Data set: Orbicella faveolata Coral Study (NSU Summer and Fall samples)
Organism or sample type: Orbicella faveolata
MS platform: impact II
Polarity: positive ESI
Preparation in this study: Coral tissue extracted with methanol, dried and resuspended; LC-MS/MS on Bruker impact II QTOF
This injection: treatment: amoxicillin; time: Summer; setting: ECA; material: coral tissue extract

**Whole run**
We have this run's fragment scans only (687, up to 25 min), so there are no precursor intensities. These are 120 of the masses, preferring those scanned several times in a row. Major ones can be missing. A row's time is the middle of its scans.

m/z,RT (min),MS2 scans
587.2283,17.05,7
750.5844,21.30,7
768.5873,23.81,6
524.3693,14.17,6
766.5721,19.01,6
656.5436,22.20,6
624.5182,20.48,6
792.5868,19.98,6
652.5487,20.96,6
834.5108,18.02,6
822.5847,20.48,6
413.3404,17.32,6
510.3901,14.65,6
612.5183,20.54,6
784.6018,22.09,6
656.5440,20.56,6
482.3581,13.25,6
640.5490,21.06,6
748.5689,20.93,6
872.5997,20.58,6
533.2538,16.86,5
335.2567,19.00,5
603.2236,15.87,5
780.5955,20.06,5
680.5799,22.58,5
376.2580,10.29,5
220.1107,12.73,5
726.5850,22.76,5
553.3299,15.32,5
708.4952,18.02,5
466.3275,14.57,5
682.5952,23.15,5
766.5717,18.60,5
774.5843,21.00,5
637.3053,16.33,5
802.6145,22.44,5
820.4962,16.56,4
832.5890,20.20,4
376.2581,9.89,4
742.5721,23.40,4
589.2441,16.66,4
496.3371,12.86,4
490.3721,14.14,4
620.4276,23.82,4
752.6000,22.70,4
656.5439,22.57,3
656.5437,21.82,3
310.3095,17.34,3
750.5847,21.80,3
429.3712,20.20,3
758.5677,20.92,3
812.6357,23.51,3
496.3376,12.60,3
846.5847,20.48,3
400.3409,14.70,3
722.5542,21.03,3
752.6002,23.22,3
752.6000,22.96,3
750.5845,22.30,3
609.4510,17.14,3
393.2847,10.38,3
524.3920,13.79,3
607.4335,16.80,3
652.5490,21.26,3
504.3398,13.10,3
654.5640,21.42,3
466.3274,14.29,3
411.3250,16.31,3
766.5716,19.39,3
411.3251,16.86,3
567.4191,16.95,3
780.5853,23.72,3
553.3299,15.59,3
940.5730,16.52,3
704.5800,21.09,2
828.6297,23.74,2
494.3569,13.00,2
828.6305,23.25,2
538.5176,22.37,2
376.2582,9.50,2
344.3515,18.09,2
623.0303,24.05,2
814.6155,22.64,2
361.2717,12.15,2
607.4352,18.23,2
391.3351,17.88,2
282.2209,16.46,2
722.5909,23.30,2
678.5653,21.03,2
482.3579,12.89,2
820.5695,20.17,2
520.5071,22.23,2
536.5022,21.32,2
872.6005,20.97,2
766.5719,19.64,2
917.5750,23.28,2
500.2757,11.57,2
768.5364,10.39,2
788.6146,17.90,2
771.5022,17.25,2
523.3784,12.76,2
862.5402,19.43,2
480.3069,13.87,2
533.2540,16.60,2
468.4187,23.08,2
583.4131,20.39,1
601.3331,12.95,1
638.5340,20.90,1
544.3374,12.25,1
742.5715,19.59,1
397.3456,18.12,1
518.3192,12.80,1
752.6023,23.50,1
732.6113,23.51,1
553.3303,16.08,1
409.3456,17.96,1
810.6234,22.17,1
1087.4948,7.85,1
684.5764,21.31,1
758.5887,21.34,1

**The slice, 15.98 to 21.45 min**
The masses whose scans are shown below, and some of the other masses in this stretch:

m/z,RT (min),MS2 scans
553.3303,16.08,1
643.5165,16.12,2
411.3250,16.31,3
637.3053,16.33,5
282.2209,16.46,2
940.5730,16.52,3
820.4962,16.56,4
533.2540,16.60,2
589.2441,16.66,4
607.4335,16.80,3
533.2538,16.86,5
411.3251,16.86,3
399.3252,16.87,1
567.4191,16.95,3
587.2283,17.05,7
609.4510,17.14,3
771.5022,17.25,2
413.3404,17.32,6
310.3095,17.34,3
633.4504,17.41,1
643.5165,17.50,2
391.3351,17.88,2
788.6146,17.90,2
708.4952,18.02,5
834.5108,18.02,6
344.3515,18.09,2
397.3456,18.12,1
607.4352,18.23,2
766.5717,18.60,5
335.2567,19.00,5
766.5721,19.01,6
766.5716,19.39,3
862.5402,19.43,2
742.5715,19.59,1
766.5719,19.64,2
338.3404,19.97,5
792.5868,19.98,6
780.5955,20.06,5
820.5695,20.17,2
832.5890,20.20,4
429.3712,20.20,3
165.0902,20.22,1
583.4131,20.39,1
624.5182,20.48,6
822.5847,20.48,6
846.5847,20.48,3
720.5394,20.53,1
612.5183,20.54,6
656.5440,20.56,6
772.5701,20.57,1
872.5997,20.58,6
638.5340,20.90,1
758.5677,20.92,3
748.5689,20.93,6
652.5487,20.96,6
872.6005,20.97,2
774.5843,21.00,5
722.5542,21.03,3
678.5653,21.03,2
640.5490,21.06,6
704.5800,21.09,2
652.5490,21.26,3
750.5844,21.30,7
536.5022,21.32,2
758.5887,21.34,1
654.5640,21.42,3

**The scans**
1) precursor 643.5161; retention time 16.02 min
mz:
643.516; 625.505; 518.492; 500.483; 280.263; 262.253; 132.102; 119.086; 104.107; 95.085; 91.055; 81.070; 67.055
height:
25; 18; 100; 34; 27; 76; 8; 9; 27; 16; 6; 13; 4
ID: Ion C36H72N2O5P+, likely [M+H]+ of C36H71N2O5P; structure open. Confidence 0.72.
Structure candidates for C36H71N2O5P [M+H]+, most likely first: 57% CCCCCCCCCC=CCCC=CC(O)C(COP(=O)(O)CCN)NC(=O)CCCCCCCCCCCCCCC; 43% not listed
Peak assignments: 643.516: C36H72N2O5P+ precursor; 625.505: C36H70N2O4P+ (H2O lost); 518.492: C34H64NO2+; 500.483: C34H62NO+; 280.263: C18H34NO+; 262.253: C18H32N+; 132.102: C6H14NO2+; 119.086: C9H11+; 104.107: C5H14NO+; 95.085: C7H11+; 81.070: C6H9+; 67.055: C5H7+

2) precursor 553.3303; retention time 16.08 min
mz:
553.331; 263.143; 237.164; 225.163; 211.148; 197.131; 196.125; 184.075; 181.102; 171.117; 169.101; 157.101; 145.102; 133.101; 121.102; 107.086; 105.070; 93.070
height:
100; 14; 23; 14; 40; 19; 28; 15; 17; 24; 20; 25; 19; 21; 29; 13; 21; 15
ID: Small ions: 171.117 C13H15+, 169.101 C13H13+, 157.101 C12H13+, 133.101 C10H13+, 121.102 C9H13+, 107.086 C8H11+, 105.070 C8H9+, 93.070 C7H9+.

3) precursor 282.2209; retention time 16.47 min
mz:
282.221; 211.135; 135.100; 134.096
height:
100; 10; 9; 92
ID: [M+H]+ of C20H27N; best candidate, uncertain: N-phenyl-4-(2,4,4-trimethylpentan-2-yl)aniline, CC(C)(C)CC(C)(C)c1ccc(Nc2ccccc2)cc1. Confidence 0.58.
Structure candidates for C20H27N [M+H]+, most likely first: 58% N-phenyl-4-(2,4,4-trimethylpentan-2-yl)aniline, CC(C)(C)CC(C)(C)c1ccc(Nc2ccccc2)cc1; 10% DBDPA, CC(C)(C)c1ccc(Nc2ccc(C(C)(C)C)cc2)cc1; 6% 4-(2-methylheptan-2-yl)-N-phenylaniline, CCCCCC(C)(C)c1ccc(Nc2ccccc2)cc1; 26% not listed
Peak assignments: 282.221: C20H28N+ precursor; 211.135: C15H17N+•; 134.096: C9H12N+

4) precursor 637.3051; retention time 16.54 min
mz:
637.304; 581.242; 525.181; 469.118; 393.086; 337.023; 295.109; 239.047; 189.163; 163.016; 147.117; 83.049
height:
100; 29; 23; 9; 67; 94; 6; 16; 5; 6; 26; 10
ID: [M+H]+ of C33H50O8P2; best candidate, uncertain: CC(C)(C)c1ccc(OP2(=O)OCC3(CO2)COP(=O)(Oc2ccc(C(C)(C)C)cc2C(C)(C)C)OC3)c(C(C)(C)C)c1. Confidence 0.63.
Structure candidates for C33H50O8P2 [M+H]+, most likely first: 63% CC(C)(C)c1ccc(OP2(=O)OCC3(CO2)COP(=O)(Oc2ccc(C(C)(C)C)cc2C(C)(C)C)OC3)c(C(C)(C)C)c1; 37% not listed
Peak assignments: 637.304: C33H51O8P2+ precursor; 581.242: C29H43O8P2+ (C4H8 lost); 525.181: C25H35O8P2+; 469.118: C21H27O8P2+; 393.086: C15H23O8P2+; 337.023: C11H15O8P2+; 295.109: C15H20O4P+; 239.047: C11H12O4P+; 189.163: C14H21+; 163.016: C5H8O4P+; 147.117: C11H15+; 83.049: C5H7O+

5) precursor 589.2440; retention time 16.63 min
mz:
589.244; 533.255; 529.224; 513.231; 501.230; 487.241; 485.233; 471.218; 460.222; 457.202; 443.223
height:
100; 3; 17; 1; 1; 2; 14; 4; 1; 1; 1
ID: Best ion formula, uncertain: C35H33N4O5+. Confidence 0.54.
Structure candidates for C35H32N4O5 [M+H]+, most likely first: 26% C=CC1=C(C)c2cc3[nH]c(c(C=CC(=O)O)c3C)c3c4nc(cc5[nH]c(cc1n2)c(C)c5CC)C(C)=C4C(=O)C3C(=O)OC; 74% not listed
Peak assignments: 589.244: C35H33N4O5+ precursor; 533.255: C33H33N4O3+ (C2O2 lost); 485.233: C32H29N4O+; 471.218: C31H27N4O+; 457.202: C30H25N4O+; 443.223: C30H27N4+

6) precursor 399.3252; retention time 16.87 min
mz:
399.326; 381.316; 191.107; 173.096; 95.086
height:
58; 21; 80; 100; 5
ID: Ion C27H43O2+, likely [M+H]+ of C27H42O2; structure open. Confidence 0.89.
Structure candidates for C27H42O2 [M+H]+, most likely first: 44% CC(C)CCCC(C)C1CCC2C3=C(CCC21C)C1(C)CCC(O)CC1=CC3=O; 6% CC1=C(C=CC2=CCCC3(C)C2CCC3C(C)CCCC(C)C)CC(O)CC1=O; 50% not listed
Peak assignments: 399.326: C27H43O2+ precursor; 381.316: C27H41O+ (H2O lost); 191.107: C12H15O2+; 173.096: C12H13O+; 95.086: C7H11+

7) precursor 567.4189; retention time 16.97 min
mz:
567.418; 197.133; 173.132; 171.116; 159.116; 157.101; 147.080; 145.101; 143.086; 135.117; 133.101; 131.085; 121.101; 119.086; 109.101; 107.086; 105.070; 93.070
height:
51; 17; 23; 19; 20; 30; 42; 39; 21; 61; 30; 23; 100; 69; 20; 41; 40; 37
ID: Best ion formula, uncertain: C40H55O2+. Confidence 0.70.
Structure candidates for C40H54O2 [M+H]+, most likely first: 21% Eschscholtzxanthin, CC(C=CC=CC(C)=CC=CC(C)=CC=C1C(C)=CC(O)CC1(C)C)=CC=CC(C)=CC=C1C(C)=CC(O)CC1(C)C; 3% CC(C=CC=C(C)C=CC1C(C)=CC=CC1(C)C)=CC=CC=C(C)C=CC=C(C)C(=O)CC1=C(C)CC(O)CC1(C)C (in silico); 76% not listed
Peak assignments: 567.418: C40H55O2+ precursor; 197.133: C15H17+; 173.132: C13H17+; 171.116: C13H15+; 159.116: C12H15+; 157.101: C12H13+; 147.080: C10H11O+; 145.101: C11H13+; 143.086: C11H11+; 135.117: C10H15+; 133.101: C10H13+; 131.085: C10H11+; 121.101: C9H13+; 119.086: C9H11+; 109.101: C8H13+; 107.086: C8H11+; 105.070: C8H9+; 93.070: C7H9+

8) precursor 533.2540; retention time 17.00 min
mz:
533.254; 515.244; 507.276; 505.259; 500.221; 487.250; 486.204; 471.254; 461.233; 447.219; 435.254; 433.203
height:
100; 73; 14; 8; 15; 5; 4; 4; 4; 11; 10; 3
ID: Ion C33H33N4O3+, likely [M+H]+ of C33H32N4O3; structure open. A better scan would help confirm this. Confidence 0.72.
Peak assignments: 533.254: C33H33N4O3+ precursor; 515.244: C33H31N4O2+ (H2O lost); 505.259: C32H33N4O2+ (CO lost); 500.221: C32H28N4O2+•; 487.250: C32H31N4O+ (CH2O2 lost); 471.254: C32H31N4+ (CH2O3 lost); 461.233: C30H29N4O+ (C3H4O2 lost); 435.254: C29H31N4+ (C4H2O3 lost)

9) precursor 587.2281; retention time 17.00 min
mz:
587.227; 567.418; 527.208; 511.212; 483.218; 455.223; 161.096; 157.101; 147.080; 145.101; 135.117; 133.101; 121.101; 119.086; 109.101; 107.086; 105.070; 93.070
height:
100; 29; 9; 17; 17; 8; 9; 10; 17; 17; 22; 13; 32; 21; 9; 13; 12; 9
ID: Best ion formula, uncertain: C35H31N4O5+. A better scan would help confirm this. Confidence 0.51.
Structure candidates for C35H30N4O5 [M+H]+, most likely first: 20% C=CC1=C(C)c2cc3[nH]c(c(C=CC(=O)O)c3C)c3c4nc(cc5[nH]c(cc1n2)c(C)c5C=C)C(C)=C4C(=O)C3C(=O)OC; 80% not listed
Peak assignments: 587.227: C35H31N4O5+ precursor; 511.212: C33H27N4O2+ (C2H4O3 lost); 483.218: C32H27N4O+; 455.223: C31H27N4+; 161.096: C11H13O+; 157.101: C12H13+; 147.080: C10H11O+; 145.101: C11H13+; 135.117: C10H15+; 133.101: C10H13+; 121.101: C9H13+; 119.086: C9H11+; 109.101: C8H13+; 107.086: C8H11+; 105.070: C8H9+; 93.070: C7H9+

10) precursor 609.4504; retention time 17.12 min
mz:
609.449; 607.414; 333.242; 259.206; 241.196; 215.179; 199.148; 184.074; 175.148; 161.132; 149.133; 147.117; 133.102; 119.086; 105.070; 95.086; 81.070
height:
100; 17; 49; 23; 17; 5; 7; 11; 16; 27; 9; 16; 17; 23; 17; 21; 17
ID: Best ion formula, uncertain: C39H61O5+.
Peak assignments: 609.449: C39H61O5+ precursor; 333.242: C21H33O3+; 259.206: C18H27O+; 215.179: C16H23+; 199.148: C15H19+; 175.148: C13H19+; 161.132: C12H17+; 149.133: C11H17+; 147.117: C11H15+; 133.102: C10H13+; 119.086: C9H11+; 105.070: C8H9+; 95.086: C7H11+; 81.070: C6H9+

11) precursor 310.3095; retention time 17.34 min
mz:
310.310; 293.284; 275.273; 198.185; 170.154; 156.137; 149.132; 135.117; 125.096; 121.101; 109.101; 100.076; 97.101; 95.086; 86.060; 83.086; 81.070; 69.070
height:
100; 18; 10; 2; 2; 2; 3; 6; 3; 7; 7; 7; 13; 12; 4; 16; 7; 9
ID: Tentatively the lipid FA 20:1 amide (C20H39NO, [M+H]+). Confidence 0.50.
Peak assignments: 310.310: C20H40NO+ precursor; 293.284: C20H37O+ (NH3 lost); 275.273: C20H35+ (H2O + NH3 lost); 198.185: C12H24NO+; 170.154: C10H20NO+; 149.132: C11H17+; 135.117: C10H15+; 125.096: C8H13O+; 121.101: C9H13+; 109.101: C8H13+; 100.076: C5H10NO+; 97.101: C7H13+; 95.086: C7H11+; 86.060: C4H8NO+; 83.086: C6H11+; 81.070: C6H9+; 69.070: C5H9+

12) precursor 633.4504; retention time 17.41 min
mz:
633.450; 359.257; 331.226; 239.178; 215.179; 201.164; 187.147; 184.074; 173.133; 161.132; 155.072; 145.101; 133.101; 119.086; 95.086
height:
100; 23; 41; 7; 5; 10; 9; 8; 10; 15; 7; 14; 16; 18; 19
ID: Best ion formula, uncertain: C41H61O5+.
Peak assignments: 633.450: C41H61O5+ precursor; 359.257: C23H35O3+; 331.226: C21H31O3+; 239.178: C18H23+; 215.179: C16H23+; 201.164: C15H21+; 187.147: C14H19+; 173.133: C13H17+; 161.132: C12H17+; 145.101: C11H13+; 133.101: C10H13+; 119.086: C9H11+; 95.086: C7H11+

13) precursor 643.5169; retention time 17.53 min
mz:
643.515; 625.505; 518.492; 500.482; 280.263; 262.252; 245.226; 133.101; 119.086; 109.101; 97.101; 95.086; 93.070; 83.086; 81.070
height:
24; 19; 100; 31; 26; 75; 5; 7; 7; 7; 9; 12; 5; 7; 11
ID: Ion C36H72N2O5P+, likely [M+H]+ of C36H71N2O5P; structure open. Confidence 0.73.
Structure candidates for C36H71N2O5P [M+H]+, most likely first: 57% CCCCCCCCCC=CCCC=CC(O)C(COP(=O)(O)CCN)NC(=O)CCCCCCCCCCCCCCC; 43% not listed
Peak assignments: 643.515: C36H72N2O5P+ precursor; 625.505: C36H70N2O4P+ (H2O lost); 518.492: C34H64NO2+; 500.482: C34H62NO+; 280.263: C18H34NO+; 262.252: C18H32N+; 245.226: C18H29+; 133.101: C10H13+; 119.086: C9H11+; 109.101: C8H13+; 97.101: C7H13+; 95.086: C7H11+; 93.070: C7H9+; 83.086: C6H11+; 81.070: C6H9+

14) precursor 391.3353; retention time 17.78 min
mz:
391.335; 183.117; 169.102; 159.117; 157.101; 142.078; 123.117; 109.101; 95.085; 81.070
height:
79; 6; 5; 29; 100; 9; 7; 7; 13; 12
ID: Best ion formula, uncertain: C29H43+. This ion alone may not settle the call. Confidence 0.50.
Peak assignments: 391.335: C29H43+ precursor; 183.117: C14H15+; 169.102: C13H13+; 159.117: C12H15+; 157.101: C12H13+; 123.117: C9H15+; 109.101: C8H13+; 95.085: C7H11+; 81.070: C6H9+

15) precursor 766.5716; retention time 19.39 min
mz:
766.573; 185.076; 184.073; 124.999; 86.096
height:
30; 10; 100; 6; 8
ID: Level 3: PC O-36:5 | C44H80NO7P | [M+H]+.
Peak assignments: 766.573: C44H81NO7P+ precursor; 184.073: C5H15NO4P+; 124.999: C2H6O4P+; 86.096: C5H12N+

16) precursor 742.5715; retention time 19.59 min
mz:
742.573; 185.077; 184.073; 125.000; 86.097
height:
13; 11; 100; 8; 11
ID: Level 3: PC O-34:3 | C42H80NO7P | [M+H]+.
Peak assignments: 742.573: C42H81NO7P+ precursor; 184.073: C5H15NO4P+; 125.000: C2H6O4P+; 86.097: C5H12N+

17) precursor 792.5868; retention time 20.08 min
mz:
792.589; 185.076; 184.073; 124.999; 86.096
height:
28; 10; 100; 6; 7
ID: [M+H]+ of PC O-38:6, C46H82NO7P (rule-based lipid annotation).
Peak assignments: 792.589: C46H83NO7P+ precursor; 184.073: C5H15NO4P+; 124.999: C2H6O4P+; 86.096: C5H12N+

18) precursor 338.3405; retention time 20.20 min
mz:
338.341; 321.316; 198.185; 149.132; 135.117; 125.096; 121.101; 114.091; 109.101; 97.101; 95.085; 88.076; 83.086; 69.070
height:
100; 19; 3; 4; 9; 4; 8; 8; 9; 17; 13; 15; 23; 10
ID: Level 3: C22H43NO | [M+H]+ | FA 22:1 amide or isomer.
Peak assignments: 338.341: C22H44NO+ precursor; 321.316: C22H41O+ (NH3 lost); 149.132: C11H17+; 135.117: C10H15+; 121.101: C9H13+; 114.091: C6H12NO+; 109.101: C8H13+; 97.101: C7H13+; 95.085: C7H11+; 83.086: C6H11+; 69.070: C5H9+

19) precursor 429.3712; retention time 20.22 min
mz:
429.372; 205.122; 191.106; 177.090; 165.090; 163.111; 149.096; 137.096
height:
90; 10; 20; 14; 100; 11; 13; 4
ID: The ion is C29H49O2+. Confidence 0.98.
Peak assignments: 429.372: C29H49O2+ precursor; 205.122: C13H17O2+; 191.106: C12H15O2+; 177.090: C11H13O2+; 165.090: C10H13O2+; 163.111: C11H15O+; 149.096: C10H13O+; 137.096: C9H13O+

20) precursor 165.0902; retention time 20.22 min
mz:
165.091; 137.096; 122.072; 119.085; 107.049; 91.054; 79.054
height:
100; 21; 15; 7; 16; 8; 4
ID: The ion is C10H13O2+. Possibly formed in the source. Confidence 1.00.
Peak assignments: 165.091: C10H13O2+ precursor; 137.096: C9H13O+ (CO lost); 122.072: C8H10O+•; 119.085: C9H11+ (CH2O2 lost); 107.049: C7H7O+ (C3H6O lost); 91.054: C7H7+ (C3H6O2 lost); 79.054: C6H7+ (C4H6O2 lost)

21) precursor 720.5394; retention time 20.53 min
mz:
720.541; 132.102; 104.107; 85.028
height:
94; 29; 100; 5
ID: Ion C42H74NO8+, likely [M+H]+ of C42H73NO8; structure open. Confidence 0.97. Class: Glycerolipids.
Peak assignments: 720.541: C42H74NO8+ precursor; 132.102: C6H14NO2+; 104.107: C5H14NO+; 85.028: C4H5O2+

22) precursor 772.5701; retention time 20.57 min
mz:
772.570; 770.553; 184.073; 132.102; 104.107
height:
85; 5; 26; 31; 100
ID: Best ion formula, uncertain: C46H78NO8+.
Peak assignments: 772.570: C46H78NO8+ precursor; 132.102: C6H14NO2+; 104.107: C5H14NO+

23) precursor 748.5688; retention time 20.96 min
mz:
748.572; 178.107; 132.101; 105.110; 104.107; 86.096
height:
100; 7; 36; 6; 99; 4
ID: Best ion formula, uncertain: C44H78NO8+.
Peak assignments: 748.572: C44H78NO8+ precursor; 178.107: C7H16NO4+; 132.101: C6H14NO2+; 104.107: C5H14NO+; 86.096: C5H12N+

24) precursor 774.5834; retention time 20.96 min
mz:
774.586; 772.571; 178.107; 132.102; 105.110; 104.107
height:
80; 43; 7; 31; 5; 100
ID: Best ion formula, uncertain: C46H80NO8+.
Peak assignments: 774.586: C46H80NO8+ precursor; 178.107: C7H16NO4+; 132.102: C6H14NO2+; 104.107: C5H14NO+

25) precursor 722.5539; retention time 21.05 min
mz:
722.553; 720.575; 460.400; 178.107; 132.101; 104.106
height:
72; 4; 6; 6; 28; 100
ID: Ion C42H76NO8+, likely [M+H]+ of C42H75NO8; structure open. Confidence 0.98. Class: Glycerolipids.
Peak assignments: 722.553: C42H76NO8+ precursor; 460.400: C26H54NO5+; 178.107: C7H16NO4+; 132.101: C6H14NO2+; 104.106: C5H14NO+

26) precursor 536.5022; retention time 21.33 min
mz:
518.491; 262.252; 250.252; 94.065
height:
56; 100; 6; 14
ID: Ion C34H66NO3+, likely [M+H]+ of C34H65NO3; structure open. Confidence 0.97.
Peak assignments: 518.491: C34H64NO2+ (H2O lost); 262.252: C18H32N+; 250.252: C17H32N+; 94.065: C6H8N+

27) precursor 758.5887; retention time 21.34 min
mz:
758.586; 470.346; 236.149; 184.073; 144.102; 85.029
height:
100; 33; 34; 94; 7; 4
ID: Fragments are those of a DGTS or DGTA betaine lipid. Mass fits DGTS 36:5, C46H79NO7, as [M+H]+.
Peak assignments: 758.586: C46H80NO7+ precursor; 470.346: C26H48NO6+; 236.149: C10H22NO5+; 144.102: C7H14NO2+; 85.029: C4H5O2+

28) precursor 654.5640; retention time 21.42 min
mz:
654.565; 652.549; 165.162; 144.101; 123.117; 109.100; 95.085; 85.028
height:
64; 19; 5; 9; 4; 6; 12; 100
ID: Formula only (level 4): ion C39H76NO6+; adduct uncertain.
Peak assignments: 654.565: C39H76NO6+ precursor; 123.117: C9H15+; 109.100: C8H13+; 95.085: C7H11+; 85.028: C4H5O2+

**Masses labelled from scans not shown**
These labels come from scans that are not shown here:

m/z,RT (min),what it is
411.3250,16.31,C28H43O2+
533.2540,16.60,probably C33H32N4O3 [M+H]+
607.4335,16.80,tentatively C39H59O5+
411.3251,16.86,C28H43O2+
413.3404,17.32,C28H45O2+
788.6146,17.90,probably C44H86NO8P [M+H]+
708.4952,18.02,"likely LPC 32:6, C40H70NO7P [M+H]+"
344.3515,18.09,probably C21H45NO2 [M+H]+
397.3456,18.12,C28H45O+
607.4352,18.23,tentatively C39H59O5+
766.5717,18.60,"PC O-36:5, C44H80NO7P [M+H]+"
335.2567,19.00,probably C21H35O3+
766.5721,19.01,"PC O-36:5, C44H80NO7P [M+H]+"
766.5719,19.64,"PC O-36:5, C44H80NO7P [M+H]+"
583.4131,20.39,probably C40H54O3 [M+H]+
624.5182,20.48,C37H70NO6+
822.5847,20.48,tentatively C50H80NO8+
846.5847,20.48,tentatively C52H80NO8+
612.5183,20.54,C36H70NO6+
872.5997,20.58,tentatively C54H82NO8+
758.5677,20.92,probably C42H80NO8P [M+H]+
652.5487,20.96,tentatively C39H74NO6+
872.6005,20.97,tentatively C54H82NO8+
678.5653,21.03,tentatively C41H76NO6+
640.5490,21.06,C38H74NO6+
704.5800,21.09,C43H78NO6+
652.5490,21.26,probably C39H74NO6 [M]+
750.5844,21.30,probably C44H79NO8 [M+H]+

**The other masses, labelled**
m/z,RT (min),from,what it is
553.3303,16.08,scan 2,not assigned
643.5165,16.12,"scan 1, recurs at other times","probably C36H71N2O5P [M+H]+ (perhaps background, or a peak's tail)"
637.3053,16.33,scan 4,"tentatively CC(C)(C)c1ccc(OP2(=O)OCC3(CO2)COP(=O)(Oc2ccc(C(C)(C)C)cc2C(C)(C)C)OC3)c(C(C)(C)C)c1, C33H50O8P2 [M+H]+, usually a lab contaminant"
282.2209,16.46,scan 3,"tentatively N-phenyl-4-(2,4,4-trimethylpentan-2-yl)aniline, C20H27N [M+H]+, usually a lab contaminant"
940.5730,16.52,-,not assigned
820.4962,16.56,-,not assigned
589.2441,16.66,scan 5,tentatively C35H33N4O5+
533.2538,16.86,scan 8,probably C33H32N4O3 [M+H]+
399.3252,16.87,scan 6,probably C27H42O2 [M+H]+
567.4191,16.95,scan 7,tentatively C40H55O2+
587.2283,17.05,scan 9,tentatively C35H31N4O5+
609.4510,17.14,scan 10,tentatively C39H61O5+
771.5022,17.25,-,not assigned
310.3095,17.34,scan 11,"tentatively FA 20:1 amide, C20H39NO [M+H]+"
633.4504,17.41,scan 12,tentatively C41H61O5+
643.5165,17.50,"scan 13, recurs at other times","probably C36H71N2O5P [M+H]+ (perhaps background, or a peak's tail)"
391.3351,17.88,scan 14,tentatively C29H43+
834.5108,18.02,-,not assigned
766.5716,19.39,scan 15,"PC O-36:5, C44H80NO7P [M+H]+"
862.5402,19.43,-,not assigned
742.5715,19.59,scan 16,"PC O-34:3, C42H80NO7P [M+H]+"
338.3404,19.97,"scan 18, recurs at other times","tentatively FA 22:1 amide or an isomer, C22H43NO [M+H]+, usually a lab contaminant (perhaps background, or a peak's tail)"
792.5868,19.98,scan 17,"PC O-38:6, C46H82NO7P [M+H]+"
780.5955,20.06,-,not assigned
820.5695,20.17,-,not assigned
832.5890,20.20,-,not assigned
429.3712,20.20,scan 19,C29H49O2+
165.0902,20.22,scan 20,C10H13O2+
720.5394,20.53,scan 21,probably C42H73NO8 [M+H]+
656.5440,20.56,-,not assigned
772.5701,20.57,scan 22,tentatively C46H78NO8+
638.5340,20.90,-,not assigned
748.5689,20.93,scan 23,tentatively C44H78NO8+
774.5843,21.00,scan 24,tentatively C46H80NO8+
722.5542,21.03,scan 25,probably C42H75NO8 [M+H]+
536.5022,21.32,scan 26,probably C34H65NO3 [M+H]+
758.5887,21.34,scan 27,"DGTS 36:5, C46H79NO7 [M+H]+"
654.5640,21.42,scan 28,C39H76NO6+